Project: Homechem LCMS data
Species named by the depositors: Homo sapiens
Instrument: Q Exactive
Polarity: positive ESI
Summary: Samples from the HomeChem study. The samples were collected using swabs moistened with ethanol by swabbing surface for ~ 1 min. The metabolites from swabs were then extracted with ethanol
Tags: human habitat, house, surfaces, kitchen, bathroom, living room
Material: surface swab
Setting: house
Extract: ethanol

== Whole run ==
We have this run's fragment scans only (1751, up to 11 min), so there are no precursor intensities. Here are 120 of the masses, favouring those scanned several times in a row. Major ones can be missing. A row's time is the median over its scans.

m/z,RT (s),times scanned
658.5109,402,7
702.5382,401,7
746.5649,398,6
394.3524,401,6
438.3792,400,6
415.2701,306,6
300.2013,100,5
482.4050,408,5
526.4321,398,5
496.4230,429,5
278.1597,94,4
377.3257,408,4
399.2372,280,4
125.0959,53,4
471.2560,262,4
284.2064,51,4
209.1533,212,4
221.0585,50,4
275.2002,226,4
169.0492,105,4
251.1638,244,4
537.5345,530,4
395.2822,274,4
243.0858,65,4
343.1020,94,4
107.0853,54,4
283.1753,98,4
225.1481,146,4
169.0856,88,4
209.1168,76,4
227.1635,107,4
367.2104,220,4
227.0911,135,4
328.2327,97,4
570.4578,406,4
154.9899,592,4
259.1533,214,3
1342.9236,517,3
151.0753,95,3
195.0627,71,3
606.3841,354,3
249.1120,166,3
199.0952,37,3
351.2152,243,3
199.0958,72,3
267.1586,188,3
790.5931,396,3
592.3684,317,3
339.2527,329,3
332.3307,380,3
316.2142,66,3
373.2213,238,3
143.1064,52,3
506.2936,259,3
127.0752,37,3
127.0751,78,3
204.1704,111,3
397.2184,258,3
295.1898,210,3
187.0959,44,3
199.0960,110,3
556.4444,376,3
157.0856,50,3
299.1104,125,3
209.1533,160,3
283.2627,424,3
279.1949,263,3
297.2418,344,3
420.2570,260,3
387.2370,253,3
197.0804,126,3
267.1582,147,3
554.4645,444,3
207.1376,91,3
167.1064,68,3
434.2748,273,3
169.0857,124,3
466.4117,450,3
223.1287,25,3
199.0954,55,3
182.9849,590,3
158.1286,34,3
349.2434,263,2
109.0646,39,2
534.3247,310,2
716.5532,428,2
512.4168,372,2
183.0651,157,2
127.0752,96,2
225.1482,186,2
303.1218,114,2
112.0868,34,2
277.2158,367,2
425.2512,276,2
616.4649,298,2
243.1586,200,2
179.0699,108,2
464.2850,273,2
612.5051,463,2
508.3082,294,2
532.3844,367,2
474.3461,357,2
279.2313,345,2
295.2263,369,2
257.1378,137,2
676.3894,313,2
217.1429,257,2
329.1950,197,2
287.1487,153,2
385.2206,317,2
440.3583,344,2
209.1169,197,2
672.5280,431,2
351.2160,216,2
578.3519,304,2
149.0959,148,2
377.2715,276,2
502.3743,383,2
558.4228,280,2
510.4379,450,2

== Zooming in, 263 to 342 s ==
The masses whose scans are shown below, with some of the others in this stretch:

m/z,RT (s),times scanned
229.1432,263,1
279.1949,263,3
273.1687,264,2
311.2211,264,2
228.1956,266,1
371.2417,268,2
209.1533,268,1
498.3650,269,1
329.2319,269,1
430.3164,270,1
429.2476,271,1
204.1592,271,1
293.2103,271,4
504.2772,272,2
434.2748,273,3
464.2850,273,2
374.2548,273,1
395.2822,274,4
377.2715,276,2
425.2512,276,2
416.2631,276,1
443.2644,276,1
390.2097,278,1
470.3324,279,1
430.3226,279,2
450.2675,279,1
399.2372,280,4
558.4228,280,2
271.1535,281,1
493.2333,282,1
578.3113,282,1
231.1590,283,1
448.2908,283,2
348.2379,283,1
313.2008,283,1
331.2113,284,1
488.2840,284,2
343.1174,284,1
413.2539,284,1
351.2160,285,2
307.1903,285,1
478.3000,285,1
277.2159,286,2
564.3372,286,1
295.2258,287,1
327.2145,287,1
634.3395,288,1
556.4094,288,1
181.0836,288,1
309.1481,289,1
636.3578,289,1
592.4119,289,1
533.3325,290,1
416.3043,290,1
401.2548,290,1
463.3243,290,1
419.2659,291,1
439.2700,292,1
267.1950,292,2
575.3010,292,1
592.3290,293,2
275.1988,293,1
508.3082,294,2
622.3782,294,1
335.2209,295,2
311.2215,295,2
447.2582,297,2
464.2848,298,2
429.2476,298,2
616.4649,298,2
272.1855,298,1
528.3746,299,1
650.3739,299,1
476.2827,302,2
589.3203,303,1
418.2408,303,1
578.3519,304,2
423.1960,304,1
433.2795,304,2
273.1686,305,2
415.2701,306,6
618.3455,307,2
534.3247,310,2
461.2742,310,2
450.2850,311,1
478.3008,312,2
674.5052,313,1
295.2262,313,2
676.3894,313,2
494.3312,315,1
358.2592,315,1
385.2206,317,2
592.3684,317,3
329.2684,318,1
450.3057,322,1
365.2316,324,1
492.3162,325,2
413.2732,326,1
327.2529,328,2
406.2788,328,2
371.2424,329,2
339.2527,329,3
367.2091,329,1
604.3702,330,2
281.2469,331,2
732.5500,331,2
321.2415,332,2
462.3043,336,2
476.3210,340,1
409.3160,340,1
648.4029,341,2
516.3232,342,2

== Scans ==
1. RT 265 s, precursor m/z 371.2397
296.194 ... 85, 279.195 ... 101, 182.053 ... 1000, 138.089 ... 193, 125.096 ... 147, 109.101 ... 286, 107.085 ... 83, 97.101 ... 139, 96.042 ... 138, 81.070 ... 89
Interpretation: By mass alone: 109.101 C8H13+, 107.085 C8H11+, 97.101 C7H13+, 81.070 C6H9+.

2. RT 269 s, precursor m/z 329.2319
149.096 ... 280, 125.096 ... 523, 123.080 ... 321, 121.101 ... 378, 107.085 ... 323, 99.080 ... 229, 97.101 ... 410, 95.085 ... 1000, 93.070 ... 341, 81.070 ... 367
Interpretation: Likely formula C18H32O5 ([M+H]+, ion C18H33O5+).
Peak assignments: 81.070: C6H9+; 93.070: C7H9+; 95.085: C7H11+; 97.101: C7H13+; 99.080: C6H11O+; 107.085: C8H11+; 121.101: C9H13+; 123.080: C8H11O+; 149.096: C10H13O+

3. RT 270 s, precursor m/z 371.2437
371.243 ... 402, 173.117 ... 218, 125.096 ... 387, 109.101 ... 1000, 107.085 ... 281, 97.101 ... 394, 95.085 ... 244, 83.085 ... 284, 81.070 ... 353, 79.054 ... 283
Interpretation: Composition C20H35O6+; not identified further. Another ion of the same compound would help confirm this.
Peak assignments: 79.054: C6H7+; 81.070: C6H9+; 83.085: C6H11+; 95.085: C7H11+; 97.101: C7H13+; 107.085: C8H11+; 109.101: C8H13+; 173.117: C9H17O3+; 371.243: C20H35O6+ precursor

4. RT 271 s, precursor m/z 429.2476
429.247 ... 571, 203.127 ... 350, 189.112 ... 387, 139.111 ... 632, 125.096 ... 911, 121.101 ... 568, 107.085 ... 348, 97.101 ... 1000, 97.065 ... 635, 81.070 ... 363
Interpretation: Composition C22H37O8+; not identified further.
Peak assignments: 81.070: C6H9+; 97.065: C6H9O+; 97.101: C7H13+; 107.085: C8H11+; 121.101: C9H13+; 139.111: C9H15O+; 189.112: C9H17O4+; 203.127: C10H19O4+; 429.247: C22H37O8+ precursor

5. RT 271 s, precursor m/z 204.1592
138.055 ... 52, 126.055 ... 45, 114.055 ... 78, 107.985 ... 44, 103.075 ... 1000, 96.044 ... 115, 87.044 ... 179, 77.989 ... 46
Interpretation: Composition C10H22NO3+; not identified further.
Peak assignments: 87.044: C4H7O2+; 96.044: C5H6NO+; 103.075: C5H11O2+

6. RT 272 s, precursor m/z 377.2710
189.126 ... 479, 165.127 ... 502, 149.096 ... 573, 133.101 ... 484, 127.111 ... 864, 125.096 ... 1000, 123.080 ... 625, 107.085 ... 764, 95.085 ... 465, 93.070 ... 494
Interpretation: Precursor ion composition C20H41O4S+; no structure assigned.
Peak assignments: 93.070: C7H9+; 95.085: C7H11+; 107.085: C8H11+; 123.080: C8H11O+; 127.111: C8H15O+; 133.101: C10H13+; 149.096: C10H13O+; 165.127: C11H17O+; 189.126: C13H17O+

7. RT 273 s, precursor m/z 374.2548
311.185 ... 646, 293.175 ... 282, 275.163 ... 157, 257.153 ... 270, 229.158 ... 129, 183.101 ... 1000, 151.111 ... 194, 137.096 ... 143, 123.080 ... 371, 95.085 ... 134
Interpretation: Likely formula C19H32O6 ([M+NH4]+, ion C19H36NO6+).
Peak assignments: 95.085: C7H11+; 123.080: C8H11O+; 137.096: C9H13O+; 151.111: C10H15O+; 183.101: C10H15O3+; 229.158: C16H21O+; 257.153: C17H21O2+; 275.163: C17H23O3+; 293.175: C17H25O4+; 311.185: C17H27O5+

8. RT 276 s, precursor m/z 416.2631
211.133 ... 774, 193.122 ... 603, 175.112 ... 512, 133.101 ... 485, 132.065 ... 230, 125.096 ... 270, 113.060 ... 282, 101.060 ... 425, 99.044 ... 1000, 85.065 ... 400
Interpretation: Composition C21H38NO7+; not identified further.
Peak assignments: 85.065: C5H9O+; 99.044: C5H7O2+; 101.060: C5H9O2+; 113.060: C6H9O2+; 133.101: C10H13+; 175.112: C12H15O+; 193.122: C12H17O2+; 211.133: C12H19O3+

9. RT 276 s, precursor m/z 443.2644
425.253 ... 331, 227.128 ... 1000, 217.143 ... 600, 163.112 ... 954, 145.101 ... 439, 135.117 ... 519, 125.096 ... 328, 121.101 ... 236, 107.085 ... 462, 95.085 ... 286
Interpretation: Likely formula C23H38O8 ([M+H]+, ion C23H39O8+).
Peak assignments: 95.085: C7H11+; 107.085: C8H11+; 121.101: C9H13+; 135.117: C10H15+; 145.101: C11H13+; 163.112: C11H15O+; 217.143: C11H21O4+; 227.128: C12H19O4+; 425.253: C23H37O7+ (H2O lost)

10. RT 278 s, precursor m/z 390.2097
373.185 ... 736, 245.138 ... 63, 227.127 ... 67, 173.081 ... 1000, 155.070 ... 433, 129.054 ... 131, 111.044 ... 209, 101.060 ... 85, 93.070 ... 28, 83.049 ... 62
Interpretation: Likely formula C18H28O8 ([M+NH4]+, ion C18H32NO8+).
Peak assignments: 83.049: C5H7O+; 101.060: C5H9O2+; 111.044: C6H7O2+; 129.054: C6H9O3+; 155.070: C8H11O3+; 173.081: C8H13O4+; 227.127: C12H19O4+; 245.138: C12H21O5+; 373.185: C18H29O8+ (NH3 lost)
Possible structures for C18H28O8 [M+NH4]+ (probability): O=C1CCCCC(=O)OCCOC(=O)CCCCC(=O)OCCCCO1 (in silico) 0.11; other 0.89

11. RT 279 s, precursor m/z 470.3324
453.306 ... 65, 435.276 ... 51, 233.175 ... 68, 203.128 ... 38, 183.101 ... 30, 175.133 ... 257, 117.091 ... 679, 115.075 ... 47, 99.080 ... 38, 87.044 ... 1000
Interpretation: Likely formula C22H44O9 ([M+NH4]+, ion C22H48NO9+).
Peak assignments: 87.044: C4H7O2+; 115.075: C6H11O2+; 117.091: C6H13O2+; 175.133: C9H19O3+; 233.175: C12H25O4+; 453.306: C22H45O9+ (NH3 lost)

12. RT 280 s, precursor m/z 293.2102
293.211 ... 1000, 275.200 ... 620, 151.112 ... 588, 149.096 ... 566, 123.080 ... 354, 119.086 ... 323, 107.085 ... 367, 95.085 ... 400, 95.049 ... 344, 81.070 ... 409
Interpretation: Composition C18H29O3+; not identified further.
Peak assignments: 81.070: C6H9+; 95.049: C6H7O+; 95.085: C7H11+; 107.085: C8H11+; 119.086: C9H11+; 123.080: C8H11O+; 149.096: C10H13O+; 151.112: C10H15O+; 275.200: C18H27O2+ (H2O lost); 293.211: C18H29O3+ precursor

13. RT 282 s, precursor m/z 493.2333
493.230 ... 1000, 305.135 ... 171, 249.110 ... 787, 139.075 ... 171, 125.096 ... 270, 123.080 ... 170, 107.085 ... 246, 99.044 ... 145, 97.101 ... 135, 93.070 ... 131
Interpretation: By mass alone: 139.075 C8H11O2+, 123.080 C8H11O+, 107.085 C8H11+, 99.044 C5H7O2+, 97.101 C7H13+, 93.070 C7H9+.

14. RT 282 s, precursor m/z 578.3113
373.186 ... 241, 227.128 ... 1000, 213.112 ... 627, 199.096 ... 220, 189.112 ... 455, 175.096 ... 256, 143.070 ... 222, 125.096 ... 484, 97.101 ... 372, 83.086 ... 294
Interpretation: By mass alone: 143.070 C7H11O3+, 97.101 C7H13+, 83.086 C6H11+. Tentative formulas, best first: C29H49NNaO7S+ 0.08.

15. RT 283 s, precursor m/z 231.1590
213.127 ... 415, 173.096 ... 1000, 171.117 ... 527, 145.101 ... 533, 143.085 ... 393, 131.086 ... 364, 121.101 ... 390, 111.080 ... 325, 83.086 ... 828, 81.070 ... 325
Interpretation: Likely formula C12H22O4 ([M+H]+, ion C12H23O4+).
Peak assignments: 81.070: C6H9+; 83.086: C6H11+; 111.080: C7H11O+; 121.101: C9H13+; 131.086: C10H11+; 143.085: C11H11+; 145.101: C11H13+

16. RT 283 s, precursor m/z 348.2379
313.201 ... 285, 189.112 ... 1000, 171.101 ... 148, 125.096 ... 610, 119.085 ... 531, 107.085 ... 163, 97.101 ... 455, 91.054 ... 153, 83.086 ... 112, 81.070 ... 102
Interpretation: Composition C17H34NO6+; not identified further.
Peak assignments: 81.070: C6H9+; 83.086: C6H11+; 91.054: C7H7+; 97.101: C7H13+; 107.085: C8H11+; 119.085: C9H11+; 171.101: C9H15O3+; 189.112: C9H17O4+; 313.201: C17H29O5+ (H2O + NH3 lost)

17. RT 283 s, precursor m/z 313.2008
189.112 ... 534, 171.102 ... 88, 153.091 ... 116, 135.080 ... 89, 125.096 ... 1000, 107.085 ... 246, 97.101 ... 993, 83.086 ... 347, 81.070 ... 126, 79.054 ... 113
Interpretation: Ion formula probably C17H29O5+.
Peak assignments: 79.054: C6H7+; 81.070: C6H9+; 83.086: C6H11+; 97.101: C7H13+; 107.085: C8H11+; 153.091: C9H13O2+; 171.102: C9H15O3+; 189.112: C9H17O4+

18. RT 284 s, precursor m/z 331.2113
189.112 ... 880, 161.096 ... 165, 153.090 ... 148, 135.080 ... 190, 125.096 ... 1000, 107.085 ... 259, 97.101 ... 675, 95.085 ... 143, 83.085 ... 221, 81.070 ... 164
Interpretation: Likely formula C17H30O6 ([M+H]+, ion C17H31O6+).
Peak assignments: 81.070: C6H9+; 83.085: C6H11+; 95.085: C7H11+; 97.101: C7H13+; 107.085: C8H11+; 153.090: C9H13O2+; 161.096: C11H13O+; 189.112: C9H17O4+

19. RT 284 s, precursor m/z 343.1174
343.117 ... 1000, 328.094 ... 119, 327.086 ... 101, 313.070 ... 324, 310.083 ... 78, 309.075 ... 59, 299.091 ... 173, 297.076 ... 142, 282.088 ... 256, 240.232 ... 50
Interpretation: Scutellarein tetramethyl ether, COc1ccc(-c2cc(=O)c3c(OC)c(OC)c(OC)cc3o2)cc1 or a close isomer (C19H18O6, [M+H]+).
Peak assignments: 282.088: C17H14O4+•; 297.076: C17H13O5+ (C2H6O lost); 299.091: C17H15O5+ (C2H4O lost); 309.075: C18H13O5+; 310.083: C18H14O5+•; 313.070: C17H13O6+ (C2H6 lost); 327.086: C18H15O6+ (CH4 lost); 328.094: C18H16O6+•; 343.117: C19H19O6+ precursor
Possible structures for C19H18O6 [M+H]+ (probability): Scutellarein tetramethyl ether, COc1ccc(-c2cc(=O)c3c(OC)c(OC)c(OC)cc3o2)cc1 0.39; 2-(4-hydroxy-3-methylphenyl)-5,6,7-trimethoxychromen-4-one, COc1cc2oc(-c3ccc(O)c(C)c3)cc(=O)c2c(OC)c1OC 0.03; other 0.58

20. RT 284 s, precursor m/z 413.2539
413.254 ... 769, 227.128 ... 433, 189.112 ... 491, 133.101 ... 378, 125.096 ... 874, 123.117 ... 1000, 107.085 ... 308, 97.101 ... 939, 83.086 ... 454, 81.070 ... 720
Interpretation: Ion formula probably C22H37O7+.
Peak assignments: 81.070: C6H9+; 83.086: C6H11+; 97.101: C7H13+; 107.085: C8H11+; 123.117: C9H15+; 133.101: C10H13+; 189.112: C9H17O4+; 227.128: C12H19O4+; 413.254: C22H37O7+ precursor

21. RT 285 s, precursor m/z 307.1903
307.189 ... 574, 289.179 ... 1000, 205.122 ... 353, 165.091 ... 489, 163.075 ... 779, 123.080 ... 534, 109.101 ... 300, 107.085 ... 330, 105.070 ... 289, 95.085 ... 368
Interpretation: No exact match. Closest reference: 8-[3-oxo-2-[(E)-pent-2-enyl]cyclopenten-1-yl]octanoic acid, CCC=CCC1=C(CCCCCCCC(=O)O)CCC1=O ([M+H]+ 293.2111), shifted by +13.9793 (+O -H2). (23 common, 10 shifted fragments) Likely C18H26O4, observed as [M+H]+. The scaffold is a hypothesis.
Peak assignments: 95.085: C7H11+; 105.070: C8H9+; 107.085: C8H11+; 109.101: C8H13+; 123.080: C8H11O+; 163.075: C10H11O2+; 205.122: C13H17O2+; 289.179: C18H25O3+ (H2O lost); 307.189: C18H27O4+ precursor

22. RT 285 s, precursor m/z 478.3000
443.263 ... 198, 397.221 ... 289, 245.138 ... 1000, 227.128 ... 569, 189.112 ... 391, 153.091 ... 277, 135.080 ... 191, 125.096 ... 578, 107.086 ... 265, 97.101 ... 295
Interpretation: Likely formula C23H40O9 ([M+NH4]+, ion C23H44NO9+). Class: Glycerolipids.
Peak assignments: 97.101: C7H13+; 107.086: C8H11+; 153.091: C9H13O2+; 189.112: C9H17O4+; 227.128: C12H19O4+; 245.138: C12H21O5+; 397.221: C21H33O7+; 443.263: C23H39O8+ (H2O + NH3 lost)
Possible structures for C23H40O9 [M+NH4]+ (probability): CCOC(=O)CCCCCCCC(=O)OCC(O)COC(=O)CCCCCCCC(=O)O (in silico) 0.08; CCOC(=O)CCCCCCCC(=O)OCC(CO)OC(=O)CCCCCCCC(=O)O (in silico) 0.06; CCOC(=O)CCCCCCCC(=O)OC(CO)COC(=O)CCCCCCCC(=O)O (in silico) 0.03; other 0.83

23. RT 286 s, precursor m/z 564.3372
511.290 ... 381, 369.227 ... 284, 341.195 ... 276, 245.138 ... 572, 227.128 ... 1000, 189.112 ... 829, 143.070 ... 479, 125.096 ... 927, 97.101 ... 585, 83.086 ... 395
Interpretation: Ion formula probably C27H50NO11+.
Peak assignments: 83.086: C6H11+; 97.101: C7H13+; 143.070: C7H11O3+; 189.112: C9H17O4+; 227.128: C12H19O4+; 245.138: C12H21O5+; 341.195: C18H29O6+; 369.227: C20H33O6+; 511.290: C27H43O9+ (2 H2O + NH3 lost)

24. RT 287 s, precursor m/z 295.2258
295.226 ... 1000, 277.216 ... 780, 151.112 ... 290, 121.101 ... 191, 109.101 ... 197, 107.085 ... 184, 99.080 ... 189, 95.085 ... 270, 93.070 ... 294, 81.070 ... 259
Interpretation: Likely formula C18H30O3 ([M+H]+, ion C18H31O3+).
Peak assignments: 81.070: C6H9+; 93.070: C7H9+; 95.085: C7H11+; 99.080: C6H11O+; 107.085: C8H11+; 109.101: C8H13+; 121.101: C9H13+; 151.112: C10H15O+; 277.216: C18H29O2+ (H2O lost); 295.226: C18H31O3+ precursor

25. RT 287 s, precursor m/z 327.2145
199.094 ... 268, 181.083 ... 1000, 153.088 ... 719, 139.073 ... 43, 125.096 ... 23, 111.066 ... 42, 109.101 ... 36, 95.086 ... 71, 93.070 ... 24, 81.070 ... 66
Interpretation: Ion formula probably C18H31O5+. Another ion of the same compound would help confirm this. Some main peaks are unassigned, so the spectrum may be mixed.

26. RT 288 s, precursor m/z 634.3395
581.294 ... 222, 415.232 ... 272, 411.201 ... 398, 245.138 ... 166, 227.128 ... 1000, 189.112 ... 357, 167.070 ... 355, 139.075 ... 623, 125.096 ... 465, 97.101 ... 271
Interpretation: Ion formula probably C30H52NO13+.
Peak assignments: 97.101: C7H13+; 139.075: C8H11O2+; 167.070: C9H11O3+; 189.112: C9H17O4+; 227.128: C12H19O4+; 245.138: C12H21O5+; 411.201: C21H31O8+; 415.232: C21H35O8+; 581.294: C30H45O11+ (2 H2O + NH3 lost)

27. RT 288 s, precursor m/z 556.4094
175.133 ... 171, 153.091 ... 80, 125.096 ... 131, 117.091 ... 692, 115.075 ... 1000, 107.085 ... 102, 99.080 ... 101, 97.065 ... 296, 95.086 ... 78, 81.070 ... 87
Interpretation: By mass alone: 117.091 C6H13O2+, 115.075 C6H11O2+, 107.085 C8H11+, 99.080 C6H11O+, 97.065 C6H9O+, 95.086 C7H11+, 81.070 C6H9+. Tentative formulas, best first: C33H54N3O4+ 0.45.

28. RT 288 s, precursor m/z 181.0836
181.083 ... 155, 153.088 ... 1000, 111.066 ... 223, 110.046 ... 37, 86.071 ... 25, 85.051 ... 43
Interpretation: Likely formula C6H8N6O ([M+H]+, ion C6H9N6O+).
Peak assignments: 111.066: C4H7N4+ (C2H2N2O lost); 181.083: C6H9N6O+ precursor

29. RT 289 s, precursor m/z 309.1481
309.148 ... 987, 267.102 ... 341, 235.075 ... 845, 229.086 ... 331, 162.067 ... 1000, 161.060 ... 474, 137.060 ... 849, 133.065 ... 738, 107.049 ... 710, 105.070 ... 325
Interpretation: Composition C20H21O3+; not identified further.
Peak assignments: 105.070: C8H9+; 107.049: C7H7O+; 133.065: C9H9O+; 137.060: C8H9O2+; 161.060: C10H9O2+; 162.067: C10H10O2+•; 229.086: C14H13O3+ (C6H8 lost); 235.075: C16H11O2+ (C4H10O lost); 267.102: C17H15O3+ (C3H6 lost); 309.148: C20H21O3+ precursor

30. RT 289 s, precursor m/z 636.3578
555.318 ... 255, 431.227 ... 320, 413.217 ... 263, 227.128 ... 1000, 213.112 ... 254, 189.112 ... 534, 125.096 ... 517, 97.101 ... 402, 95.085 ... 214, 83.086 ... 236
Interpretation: Likely formula C30H50O13 ([M+NH4]+, ion C30H54NO13+).
Peak assignments: 83.086: C6H11+; 95.085: C7H11+; 97.101: C7H13+; 189.112: C9H17O4+; 213.112: C11H17O4+; 227.128: C12H19O4+; 413.217: C21H33O8+; 431.227: C21H35O9+

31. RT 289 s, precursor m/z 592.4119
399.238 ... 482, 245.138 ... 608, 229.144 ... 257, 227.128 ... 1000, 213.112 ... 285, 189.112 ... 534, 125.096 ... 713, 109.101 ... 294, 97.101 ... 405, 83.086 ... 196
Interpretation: By mass alone: 109.101 C8H13+, 97.101 C7H13+, 83.086 C6H11+.

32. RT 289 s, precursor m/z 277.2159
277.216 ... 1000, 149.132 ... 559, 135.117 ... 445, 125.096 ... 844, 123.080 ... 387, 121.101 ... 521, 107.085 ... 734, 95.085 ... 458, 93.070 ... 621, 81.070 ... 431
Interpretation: Elutes with scan 24, and the two masses fit one molecule, C18H30O3, as [M+H]+ there and [M+H-H2O]+ here. That would make the ion C18H29O2+.
Peak assignments: 81.070: C6H9+; 93.070: C7H9+; 95.085: C7H11+; 107.085: C8H11+; 121.101: C9H13+; 123.080: C8H11O+; 135.117: C10H15+; 149.132: C11H17+; 277.216: C18H29O2+ precursor

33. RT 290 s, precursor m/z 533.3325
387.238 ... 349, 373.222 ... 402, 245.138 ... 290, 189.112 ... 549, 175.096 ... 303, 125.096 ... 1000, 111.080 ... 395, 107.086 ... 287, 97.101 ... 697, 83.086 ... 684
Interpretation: Ion formula probably C27H49O10+.
Peak assignments: 83.086: C6H11+; 97.101: C7H13+; 107.086: C8H11+; 111.080: C7H11O+; 175.096: C8H15O4+; 189.112: C9H17O4+; 245.138: C12H21O5+; 373.222: C19H33O7+; 387.238: C20H35O7+

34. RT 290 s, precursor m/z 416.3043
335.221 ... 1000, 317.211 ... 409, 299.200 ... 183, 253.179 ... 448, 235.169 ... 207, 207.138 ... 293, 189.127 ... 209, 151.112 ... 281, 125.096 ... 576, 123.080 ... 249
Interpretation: By mass alone: 151.112 C10H15O+, 123.080 C8H11O+.

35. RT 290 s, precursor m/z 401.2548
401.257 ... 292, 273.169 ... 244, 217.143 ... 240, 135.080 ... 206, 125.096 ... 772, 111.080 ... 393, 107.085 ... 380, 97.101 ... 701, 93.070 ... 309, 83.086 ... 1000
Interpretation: By mass alone: 111.080 C7H11O+, 107.085 C8H11+, 97.101 C7H13+, 93.070 C7H9+, 83.086 C6H11+.

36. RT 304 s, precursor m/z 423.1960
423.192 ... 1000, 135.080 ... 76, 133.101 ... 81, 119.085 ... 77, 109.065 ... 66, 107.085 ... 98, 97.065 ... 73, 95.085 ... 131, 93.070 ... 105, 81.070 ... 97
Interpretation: By mass alone: 133.101 C10H13+, 119.085 C9H11+, 109.065 C7H9O+, 107.085 C8H11+, 97.065 C6H9O+, 95.085 C7H11+, 93.070 C7H9+, 81.070 C6H9+. Tentative formulas, best first: C17H31N2O10+ 0.43.

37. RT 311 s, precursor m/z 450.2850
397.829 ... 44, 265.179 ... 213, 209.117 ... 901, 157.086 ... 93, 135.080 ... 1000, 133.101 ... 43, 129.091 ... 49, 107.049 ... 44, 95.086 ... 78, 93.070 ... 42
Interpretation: Likely formula C25H36O6 ([M+NH4]+, ion C25H40NO6+).
Peak assignments: 93.070: C7H9+; 95.086: C7H11+; 107.049: C7H7O+; 129.091: C7H13O2+; 133.101: C10H13+; 157.086: C8H13O3+; 209.117: C12H17O3+; 265.179: C16H25O3+
Possible structures for C25H36O6 [M+NH4]+ (probability): CCCCOCC(O)COc1ccc(C(C)(C)c2ccc(OCC(O)CO)cc2)cc1 0.46; other 0.54

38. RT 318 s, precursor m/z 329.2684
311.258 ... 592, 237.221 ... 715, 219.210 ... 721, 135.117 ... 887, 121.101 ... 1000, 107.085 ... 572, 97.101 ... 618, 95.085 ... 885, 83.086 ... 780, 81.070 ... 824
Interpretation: [M+H]+ of MG 16:1, C19H36O4; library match, given at the level the spectrum supports.
Peak assignments: 81.070: C6H9+; 83.086: C6H11+; 95.085: C7H11+; 97.101: C7H13+; 107.085: C8H11+; 121.101: C9H13+; 135.117: C10H15+; 219.210: C16H27+; 237.221: C16H29O+ (C3H8O3 lost); 311.258: C19H35O3+ (H2O lost)

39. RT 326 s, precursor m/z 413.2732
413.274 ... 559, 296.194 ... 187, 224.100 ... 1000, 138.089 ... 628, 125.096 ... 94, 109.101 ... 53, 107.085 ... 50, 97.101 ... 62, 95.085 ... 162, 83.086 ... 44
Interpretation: By mass alone: 109.101 C8H13+, 107.085 C8H11+, 97.101 C7H13+, 95.085 C7H11+.

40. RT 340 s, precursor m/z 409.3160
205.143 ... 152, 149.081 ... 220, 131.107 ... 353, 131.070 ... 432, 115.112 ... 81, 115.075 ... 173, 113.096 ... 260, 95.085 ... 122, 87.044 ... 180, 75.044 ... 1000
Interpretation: Likely formula C21H44O7 ([M+H]+, ion C21H45O7+).
Peak assignments: 75.044: C3H7O2+; 87.044: C4H7O2+; 95.085: C7H11+; 113.096: C7H13O+; 115.075: C6H11O2+; 115.112: C7H15O+; 131.070: C6H11O3+; 131.107: C7H15O2+; 149.081: C6H13O4+; 205.143: C10H21O4+

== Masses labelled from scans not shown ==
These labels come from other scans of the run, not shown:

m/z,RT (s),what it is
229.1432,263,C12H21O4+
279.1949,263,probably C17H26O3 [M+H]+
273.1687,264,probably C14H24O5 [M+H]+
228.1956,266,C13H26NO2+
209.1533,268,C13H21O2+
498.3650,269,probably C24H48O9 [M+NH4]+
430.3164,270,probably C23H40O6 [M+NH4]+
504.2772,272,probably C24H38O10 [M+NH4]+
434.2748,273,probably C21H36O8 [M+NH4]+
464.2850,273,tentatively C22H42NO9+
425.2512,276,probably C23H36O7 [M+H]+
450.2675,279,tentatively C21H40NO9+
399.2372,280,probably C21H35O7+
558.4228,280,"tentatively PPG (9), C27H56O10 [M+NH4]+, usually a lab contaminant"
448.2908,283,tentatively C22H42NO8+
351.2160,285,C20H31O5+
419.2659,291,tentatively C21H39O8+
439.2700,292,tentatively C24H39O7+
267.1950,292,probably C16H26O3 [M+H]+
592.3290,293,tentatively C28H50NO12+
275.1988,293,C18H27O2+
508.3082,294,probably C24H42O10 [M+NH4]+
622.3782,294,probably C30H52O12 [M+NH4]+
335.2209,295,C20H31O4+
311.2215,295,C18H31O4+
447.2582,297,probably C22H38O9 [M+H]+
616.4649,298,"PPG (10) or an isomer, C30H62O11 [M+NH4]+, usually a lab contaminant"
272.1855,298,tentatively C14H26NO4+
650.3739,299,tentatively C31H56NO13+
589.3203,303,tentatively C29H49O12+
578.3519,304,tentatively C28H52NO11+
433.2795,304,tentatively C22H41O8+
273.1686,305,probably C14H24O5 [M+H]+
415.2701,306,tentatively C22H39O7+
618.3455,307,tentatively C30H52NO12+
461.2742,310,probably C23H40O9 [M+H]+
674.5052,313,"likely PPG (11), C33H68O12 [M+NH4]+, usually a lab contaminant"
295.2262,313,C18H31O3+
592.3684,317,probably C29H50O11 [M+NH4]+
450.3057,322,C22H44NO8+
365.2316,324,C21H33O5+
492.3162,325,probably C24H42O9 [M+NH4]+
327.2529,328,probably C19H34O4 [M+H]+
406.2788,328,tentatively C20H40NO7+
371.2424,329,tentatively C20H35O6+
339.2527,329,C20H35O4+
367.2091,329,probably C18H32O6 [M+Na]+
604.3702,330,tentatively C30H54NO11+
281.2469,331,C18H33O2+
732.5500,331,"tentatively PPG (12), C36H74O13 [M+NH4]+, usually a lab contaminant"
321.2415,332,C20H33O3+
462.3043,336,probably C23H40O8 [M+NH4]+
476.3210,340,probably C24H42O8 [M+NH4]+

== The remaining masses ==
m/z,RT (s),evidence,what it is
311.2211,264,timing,probably [M+H-H2O]+ of the molecule that gives 329.2319 (C18H32O5)
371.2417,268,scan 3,probably C20H35O6+
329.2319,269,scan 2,probably C18H32O5 [M+H]+
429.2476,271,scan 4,C22H37O8+
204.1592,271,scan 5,C10H22NO3+
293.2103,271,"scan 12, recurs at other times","C18H29O3+ (perhaps background, or a peak's tail)"
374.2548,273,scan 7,probably C19H32O6 [M+NH4]+
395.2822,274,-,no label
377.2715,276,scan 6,C20H41O4S+
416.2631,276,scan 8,C21H38NO7+
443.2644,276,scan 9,probably C23H38O8 [M+H]+
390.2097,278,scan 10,probably C18H28O8 [M+NH4]+
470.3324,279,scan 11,probably C22H44O9 [M+NH4]+
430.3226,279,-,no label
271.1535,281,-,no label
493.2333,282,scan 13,no label
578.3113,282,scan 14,no label
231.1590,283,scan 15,probably C12H22O4 [M+H]+
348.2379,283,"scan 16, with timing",probably [M+NH4]+ of the molecule that gives 331.2113 (C17H30O6)
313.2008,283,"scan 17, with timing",probably [M+H-H2O]+ of the molecule that gives 331.2113 (C17H30O6)
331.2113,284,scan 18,probably C17H30O6 [M+H]+
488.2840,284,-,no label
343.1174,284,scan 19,"Scutellarein tetramethyl ether or an isomer, C19H18O6 [M+H]+"
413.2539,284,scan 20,tentatively C22H37O7+
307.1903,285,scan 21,probably C18H26O4 [M+H]+
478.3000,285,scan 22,probably C23H40O9 [M+NH4]+
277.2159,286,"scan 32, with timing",probably [M+H-H2O]+ of the molecule that gives 295.2258 (C18H30O3)
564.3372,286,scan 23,tentatively C27H50NO11+
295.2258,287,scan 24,probably C18H30O3 [M+H]+
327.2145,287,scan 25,tentatively C18H31O5+ (the spectrum may be mixed)
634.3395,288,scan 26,tentatively C30H52NO13+
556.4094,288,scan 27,no label
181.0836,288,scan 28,probably C6H8N6O [M+H]+
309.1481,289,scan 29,C20H21O3+
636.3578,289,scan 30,probably C30H50O13 [M+NH4]+
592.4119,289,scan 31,no label
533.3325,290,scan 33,tentatively C27H49O10+
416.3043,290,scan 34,no label
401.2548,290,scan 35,no label
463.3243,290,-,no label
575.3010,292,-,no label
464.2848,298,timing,probably [M+NH4]+ of the molecule that gives 447.2582 (C22H38O9)
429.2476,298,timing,probably [M+H-H2O]+ of the molecule that gives 447.2582 (C22H38O9)
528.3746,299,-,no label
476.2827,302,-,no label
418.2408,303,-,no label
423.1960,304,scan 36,no label
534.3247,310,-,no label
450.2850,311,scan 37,probably C25H36O6 [M+NH4]+
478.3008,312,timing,probably [M+NH4]+ of the molecule that gives 461.2742 (C23H40O9)
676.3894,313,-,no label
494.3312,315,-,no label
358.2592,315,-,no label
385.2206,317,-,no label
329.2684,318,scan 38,"putatively MG 16:1, C19H36O4 [M+H]+"
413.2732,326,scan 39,no label
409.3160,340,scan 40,probably C21H44O7 [M+H]+
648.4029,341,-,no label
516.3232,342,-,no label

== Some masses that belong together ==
- At 269 s, 2 masses probably come from one molecule, C18H32O5: 329.2319 [M+H]+ and 311.2211 [M+H-H2O]+.
- At 284 s, 3 masses probably come from one molecule, C17H30O6: 331.2113 [M+H]+, 348.2379 [M+NH4]+ and 313.2008 [M+H-H2O]+.
- At 287 s, 2 masses probably come from one molecule, C18H30O3: 295.2258 [M+H]+ and 277.2159 [M+H-H2O]+.
- At 297 s, 3 masses probably come from one molecule, C22H38O9: 447.2582 [M+H]+, 464.2848 [M+NH4]+ and 429.2476 [M+H-H2O]+.
- At 310 s, 2 masses probably come from one molecule, C23H40O9: 461.2742 [M+H]+ and 478.3008 [M+NH4]+.